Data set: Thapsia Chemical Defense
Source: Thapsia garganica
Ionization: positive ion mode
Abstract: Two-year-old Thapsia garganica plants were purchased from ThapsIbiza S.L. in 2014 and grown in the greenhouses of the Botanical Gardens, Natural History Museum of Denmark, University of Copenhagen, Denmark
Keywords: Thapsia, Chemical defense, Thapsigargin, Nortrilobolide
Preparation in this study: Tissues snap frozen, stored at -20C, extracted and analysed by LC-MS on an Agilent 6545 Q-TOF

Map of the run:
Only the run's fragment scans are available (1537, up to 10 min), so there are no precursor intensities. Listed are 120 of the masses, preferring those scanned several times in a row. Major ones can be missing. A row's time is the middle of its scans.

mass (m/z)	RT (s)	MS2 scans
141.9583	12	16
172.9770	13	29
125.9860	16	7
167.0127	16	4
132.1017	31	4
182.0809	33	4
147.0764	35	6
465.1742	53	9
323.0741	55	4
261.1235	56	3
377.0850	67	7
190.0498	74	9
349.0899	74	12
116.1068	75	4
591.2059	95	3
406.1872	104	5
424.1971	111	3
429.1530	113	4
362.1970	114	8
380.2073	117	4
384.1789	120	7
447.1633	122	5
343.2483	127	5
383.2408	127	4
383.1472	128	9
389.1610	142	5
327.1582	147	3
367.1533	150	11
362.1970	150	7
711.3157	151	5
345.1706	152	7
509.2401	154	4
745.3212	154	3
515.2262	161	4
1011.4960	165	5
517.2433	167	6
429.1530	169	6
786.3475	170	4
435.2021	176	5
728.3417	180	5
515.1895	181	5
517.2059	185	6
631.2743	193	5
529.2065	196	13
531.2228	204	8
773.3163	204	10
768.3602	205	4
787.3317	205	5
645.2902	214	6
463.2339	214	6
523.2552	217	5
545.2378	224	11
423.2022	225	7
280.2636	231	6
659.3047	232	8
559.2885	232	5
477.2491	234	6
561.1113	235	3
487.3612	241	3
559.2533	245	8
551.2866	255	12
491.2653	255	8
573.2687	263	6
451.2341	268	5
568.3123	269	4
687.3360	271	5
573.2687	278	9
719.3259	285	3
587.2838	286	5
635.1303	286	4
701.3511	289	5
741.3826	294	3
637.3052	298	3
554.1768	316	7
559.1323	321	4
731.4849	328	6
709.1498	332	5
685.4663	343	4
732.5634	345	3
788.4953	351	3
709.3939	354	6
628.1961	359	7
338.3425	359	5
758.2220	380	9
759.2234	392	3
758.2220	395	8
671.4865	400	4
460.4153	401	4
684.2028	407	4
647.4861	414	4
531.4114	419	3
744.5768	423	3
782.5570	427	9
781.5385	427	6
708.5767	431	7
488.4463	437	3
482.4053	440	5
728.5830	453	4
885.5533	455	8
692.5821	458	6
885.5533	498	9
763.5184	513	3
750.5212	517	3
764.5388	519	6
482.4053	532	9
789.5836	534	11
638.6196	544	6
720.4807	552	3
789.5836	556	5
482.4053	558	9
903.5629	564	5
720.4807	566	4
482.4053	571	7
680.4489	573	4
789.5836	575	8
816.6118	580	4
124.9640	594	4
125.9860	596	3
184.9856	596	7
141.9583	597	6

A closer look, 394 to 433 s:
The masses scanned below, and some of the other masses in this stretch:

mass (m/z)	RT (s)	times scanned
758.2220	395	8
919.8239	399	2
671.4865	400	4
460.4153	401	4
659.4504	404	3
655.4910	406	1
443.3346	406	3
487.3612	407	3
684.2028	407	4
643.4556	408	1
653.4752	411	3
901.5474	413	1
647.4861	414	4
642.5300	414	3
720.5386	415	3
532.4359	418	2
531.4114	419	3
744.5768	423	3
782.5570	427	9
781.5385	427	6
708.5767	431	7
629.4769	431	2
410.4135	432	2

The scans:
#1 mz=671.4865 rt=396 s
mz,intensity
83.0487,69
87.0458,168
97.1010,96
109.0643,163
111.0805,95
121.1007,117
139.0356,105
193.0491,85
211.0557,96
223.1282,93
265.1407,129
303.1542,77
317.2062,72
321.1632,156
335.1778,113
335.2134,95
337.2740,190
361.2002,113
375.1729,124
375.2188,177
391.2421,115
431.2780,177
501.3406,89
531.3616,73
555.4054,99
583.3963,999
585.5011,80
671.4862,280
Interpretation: Best ion formula, uncertain: C39H68NaO7+. A better scan would help confirm this.
Ranked candidates for C39H68O7 [M+Na]+: Uvaricin, CCCCCCCCCCC(OC(C)=O)C1CCC(C2CCC(C(O)CCCCCCCCCCCCC3=CC(C)OC3=O)O2)O1, p=0.11; other, p=0.89
Peaks: m/z 83.0487 C5H7O+; m/z 97.1010 C7H13+; m/z 109.0643 C7H9O+; m/z 111.0805 C7H11O+; m/z 121.1007 C9H13+; m/z 139.0356 C5H8NaO3+; m/z 193.0491 C10H9O4+; m/z 265.1407 C13H22NaO4+; m/z 303.1542 C16H24NaO4+; m/z 317.2062 C18H30NaO3+; m/z 337.2740 C21H37O3+; m/z 391.2421 C21H36NaO5+; m/z 531.3616 C30H52NaO6+ loss of C9H16O; m/z 583.3963 C34H56NaO6+ loss of C5H12O; m/z 671.4862 C39H68NaO7+ (precursor)

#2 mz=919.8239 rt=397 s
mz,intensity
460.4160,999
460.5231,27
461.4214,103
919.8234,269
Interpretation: Tentatively N-Docosanoyltyramine, CCCCCCCCCCCCCCCCCCCCCC(=O)NCCc1ccc(O)cc1 or a related isomer (C30H53NO2, [2M+H]+). Another ion of the same compound would help confirm this.
Peaks: m/z 460.4160 C30H54NO2+; m/z 919.8234 C60H107N2O4+ (precursor)

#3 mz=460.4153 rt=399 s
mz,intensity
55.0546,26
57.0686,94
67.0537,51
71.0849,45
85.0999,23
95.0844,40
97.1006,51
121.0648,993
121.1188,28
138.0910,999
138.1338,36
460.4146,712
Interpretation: Comes out with scan 2, and together they fit one molecule, C30H53NO2, as [2M+H]+ there and [M+H]+ here. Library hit: N-Docosanoyltyramine; C30H53NO2; [M+H]+; C(CCCCCCCCCCCCCCCC)CCCCC(=O)NCCc1ccc(O)cc1. Chain isomers are possible.
Peaks: m/z 71.0849 C5H11+; m/z 95.0844 C7H11+; m/z 121.0648 C8H9O+; m/z 138.0910 C8H12NO+; m/z 460.4146 C30H54NO2+ (precursor)

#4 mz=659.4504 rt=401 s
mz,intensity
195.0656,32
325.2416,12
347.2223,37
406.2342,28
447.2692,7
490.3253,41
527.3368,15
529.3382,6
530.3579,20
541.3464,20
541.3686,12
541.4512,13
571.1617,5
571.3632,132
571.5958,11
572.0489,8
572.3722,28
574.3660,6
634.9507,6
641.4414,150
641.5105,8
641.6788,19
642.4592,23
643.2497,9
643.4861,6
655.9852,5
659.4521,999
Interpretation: Neutral losses: H2O to 641.4414. Ranked ion formulas (unconfirmed): C31H69N2O8P2+ 0.20. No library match.

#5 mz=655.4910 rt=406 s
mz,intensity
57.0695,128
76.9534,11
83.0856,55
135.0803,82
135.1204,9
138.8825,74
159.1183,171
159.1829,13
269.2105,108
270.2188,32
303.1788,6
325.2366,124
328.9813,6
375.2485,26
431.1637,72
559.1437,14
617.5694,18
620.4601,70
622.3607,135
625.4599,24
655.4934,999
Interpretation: Fragments with one fitting formula: 83.0856 C6H11+, 57.0695 C4H9+. No confident formula. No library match.

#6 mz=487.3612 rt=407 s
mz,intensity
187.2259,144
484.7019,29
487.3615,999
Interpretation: Best ion formula, uncertain: C25H52NaO7+. A better scan would help confirm this.

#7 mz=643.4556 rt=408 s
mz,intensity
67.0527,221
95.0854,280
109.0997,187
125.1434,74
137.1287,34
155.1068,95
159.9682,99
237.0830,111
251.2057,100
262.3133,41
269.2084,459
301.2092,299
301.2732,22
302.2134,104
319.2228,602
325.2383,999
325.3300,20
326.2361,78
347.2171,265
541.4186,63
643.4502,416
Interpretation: Fragments with one fitting formula: 155.1068 C9H15O2+, 95.0854 C7H11+. No confident formula. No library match.

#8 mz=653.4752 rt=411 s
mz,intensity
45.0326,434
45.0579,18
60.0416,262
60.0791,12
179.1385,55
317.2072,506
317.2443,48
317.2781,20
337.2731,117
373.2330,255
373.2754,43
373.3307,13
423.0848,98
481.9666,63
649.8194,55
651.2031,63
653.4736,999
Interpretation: Best ion formula, uncertain: C39H66NaO6+.
Peaks: m/z 45.0326 C2H5O+; m/z 317.2072 C18H30NaO3+; m/z 317.2443 C19H34NaO2+; m/z 373.2330 C21H34NaO4+; m/z 373.2754 C24H37O3+; m/z 653.4736 C39H66NaO6+ (precursor)

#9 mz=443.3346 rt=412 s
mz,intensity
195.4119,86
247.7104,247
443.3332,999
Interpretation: Best ion formula, uncertain: C23H48NaO6+. A better scan would help confirm this.

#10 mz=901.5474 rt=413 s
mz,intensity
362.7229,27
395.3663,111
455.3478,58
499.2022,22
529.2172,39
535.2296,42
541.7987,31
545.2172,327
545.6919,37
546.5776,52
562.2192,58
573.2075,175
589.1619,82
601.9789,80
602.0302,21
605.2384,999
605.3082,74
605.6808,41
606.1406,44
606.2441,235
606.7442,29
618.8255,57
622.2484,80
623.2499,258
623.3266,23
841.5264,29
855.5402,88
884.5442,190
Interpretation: Likely formula C55H72N4O7 ([M+H]+, ion C55H73N4O7+). Class: Tetrapyrroles and derivatives.
Ranked candidates for C55H72N4O7 [M+H]+: C=Cc1c(C)c2cc3nc(c4c5[nH]c(cc6nc(cc1[nH]2)C(C=O)=C6CC)c(C)c5C(=O)C4(O)C(=O)OC)C(CCC(=O)OCC=C(C)CCCC(C)CCCC(C)CCCC(C)C)C3C, p=0.21; C=CC1=C(C)C2=NC1=CC1=NC(=C(CC)C1=CO)C=c1[nH]c3c(c1C)C(=O)C(O)(C(=O)OC)C=3C1=NC(=C2)C(C)C1CCC(=O)OCC=C(C)CCCC(C)CCCC(C)CCCC(C)C, p=0.05; other, p=0.74
Peaks: m/z 395.3663 C29H47+; m/z 455.3478 C25H47N2O5+; m/z 545.2172 C33H29N4O4+; m/z 562.2192 C35H32NO6+; m/z 605.2384 C35H33N4O6+; m/z 623.2499 C35H35N4O7+; m/z 855.5402 C54H71N4O5+ loss of CH2O2; m/z 884.5442 C55H72N4O6+•

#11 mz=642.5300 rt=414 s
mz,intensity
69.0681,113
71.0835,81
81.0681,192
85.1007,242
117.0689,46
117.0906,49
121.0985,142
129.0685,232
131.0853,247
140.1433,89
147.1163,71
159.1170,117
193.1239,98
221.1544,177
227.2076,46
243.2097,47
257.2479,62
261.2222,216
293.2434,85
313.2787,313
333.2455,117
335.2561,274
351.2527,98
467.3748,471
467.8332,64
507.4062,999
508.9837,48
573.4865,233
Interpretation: Best ion formula, uncertain: C37H72NO7+. A better scan would help confirm this.

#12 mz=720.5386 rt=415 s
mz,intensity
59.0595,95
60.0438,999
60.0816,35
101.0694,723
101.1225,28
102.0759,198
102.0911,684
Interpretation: Fragments with one fitting formula: 60.0438 C2H6NO+, 59.0595 C2H7N2+. No confident formula. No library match.

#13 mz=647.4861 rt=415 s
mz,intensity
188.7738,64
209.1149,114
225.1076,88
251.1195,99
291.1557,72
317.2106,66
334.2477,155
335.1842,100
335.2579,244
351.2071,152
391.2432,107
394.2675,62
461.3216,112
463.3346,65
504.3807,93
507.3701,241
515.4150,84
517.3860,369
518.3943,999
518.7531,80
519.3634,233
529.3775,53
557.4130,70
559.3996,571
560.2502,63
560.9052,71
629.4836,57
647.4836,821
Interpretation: Likely formula C37H68O7 ([M+Na]+, ion C37H68NaO7+). Another ion of the same compound would help confirm this.
Peaks: m/z 209.1149 C10H18NaO3+; m/z 291.1557 C15H24NaO4+; m/z 317.2106 C20H29O3+; m/z 335.2579 C21H35O3+; m/z 391.2432 C21H36NaO5+; m/z 461.3216 C26H46NaO5+ loss of C11H22O2; m/z 507.3701 C30H51O6+; m/z 517.3860 C30H54NaO5+ loss of C7H14O2; m/z 519.3634 C29H52NaO6+ loss of C8H16O; m/z 557.4130 C33H58NaO5+ loss of C4H10O2; m/z 559.3996 C32H56NaO6+ loss of C5H12O; m/z 647.4836 C37H68NaO7+ (precursor)

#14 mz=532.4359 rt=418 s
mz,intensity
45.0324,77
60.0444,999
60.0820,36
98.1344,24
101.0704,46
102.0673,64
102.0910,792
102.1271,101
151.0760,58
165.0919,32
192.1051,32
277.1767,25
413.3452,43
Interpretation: Fragments with one fitting formula: 151.0760 C9H11O2+, 102.1271 C6H16N+, 60.0444 C2H6NO+, 45.0324 C2H5O+. No confident formula. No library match.

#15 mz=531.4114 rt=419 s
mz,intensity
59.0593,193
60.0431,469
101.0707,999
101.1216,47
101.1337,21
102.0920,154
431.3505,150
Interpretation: Fragments with one fitting formula: 102.0920 C5H12NO+, 101.0707 C4H9N2O+, 60.0431 C2H6NO+, 59.0593 C2H7N2+. No confident formula. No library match.

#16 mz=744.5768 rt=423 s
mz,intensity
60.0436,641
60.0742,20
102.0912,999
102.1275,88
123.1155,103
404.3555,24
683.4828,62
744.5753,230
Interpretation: Fragments with one fitting formula: 102.1275 C6H16N+, 60.0436 C2H6NO+. Ranked ion formulas (unconfirmed): C45H78NO7+ 0.38. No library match.

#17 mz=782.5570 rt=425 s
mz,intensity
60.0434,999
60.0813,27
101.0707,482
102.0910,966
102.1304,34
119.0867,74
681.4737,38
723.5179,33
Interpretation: Fragments with one fitting formula: 101.0707 C4H9N2O+, 60.0434 C2H6NO+. No confident formula. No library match.

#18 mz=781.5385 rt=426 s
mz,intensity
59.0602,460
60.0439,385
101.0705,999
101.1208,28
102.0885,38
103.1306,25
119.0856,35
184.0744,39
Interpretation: Fragments with one fitting formula: 101.0705 C4H9N2O+, 60.0439 C2H6NO+, 59.0602 C2H7N2+. No confident formula. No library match.

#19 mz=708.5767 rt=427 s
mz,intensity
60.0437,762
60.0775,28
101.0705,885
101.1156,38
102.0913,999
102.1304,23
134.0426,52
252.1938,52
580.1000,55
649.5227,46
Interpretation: Fragments with one fitting formula: 101.0705 C4H9N2O+, 60.0437 C2H6NO+. No confident formula. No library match.

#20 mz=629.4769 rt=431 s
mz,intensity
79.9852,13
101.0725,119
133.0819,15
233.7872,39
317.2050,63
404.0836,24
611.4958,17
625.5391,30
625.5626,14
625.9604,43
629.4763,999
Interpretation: Best ion formula, uncertain: C37H66NaO6+. A better scan would help confirm this.

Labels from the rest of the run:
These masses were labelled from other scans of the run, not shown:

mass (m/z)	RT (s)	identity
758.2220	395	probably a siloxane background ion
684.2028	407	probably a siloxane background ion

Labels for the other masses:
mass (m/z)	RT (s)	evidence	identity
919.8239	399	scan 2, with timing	probably [2M+H]+ of the molecule that gives 460.4153 (putatively N-Docosanoyltyramine or an isomer)
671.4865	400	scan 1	tentatively C39H68NaO7+
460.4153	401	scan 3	putatively N-Docosanoyltyramine or an isomer, C30H53NO2 [M+H]+
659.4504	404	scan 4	not assigned
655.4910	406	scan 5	not assigned
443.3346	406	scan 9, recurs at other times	tentatively C23H48NaO6+ (perhaps background, or a peak's tail)
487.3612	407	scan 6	tentatively C25H52NaO7+
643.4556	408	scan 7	not assigned
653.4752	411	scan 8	tentatively C39H66NaO6+
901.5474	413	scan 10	probably C55H72N4O7 [M+H]+
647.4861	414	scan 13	probably C37H68O7 [M+Na]+
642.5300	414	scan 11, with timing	probably [M+NH4]+ of the molecule that gives 647.4861 (C37H68O7)
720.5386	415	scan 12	not assigned
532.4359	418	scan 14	not assigned
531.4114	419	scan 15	not assigned
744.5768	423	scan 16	not assigned
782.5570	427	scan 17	not assigned
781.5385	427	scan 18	not assigned
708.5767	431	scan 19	not assigned
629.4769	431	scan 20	tentatively C37H66NaO6+
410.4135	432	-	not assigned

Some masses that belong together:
- At 401 s, 2 masses probably come from one molecule, putatively N-Docosanoyltyramine or an isomer (C30H53NO2): 460.4153 [M+H]+ and 919.8239 [2M+H]+.
- At 414 s, 2 masses probably come from one molecule, C37H68O7: 647.4861 [M+Na]+ and 642.5300 [M+NH4]+.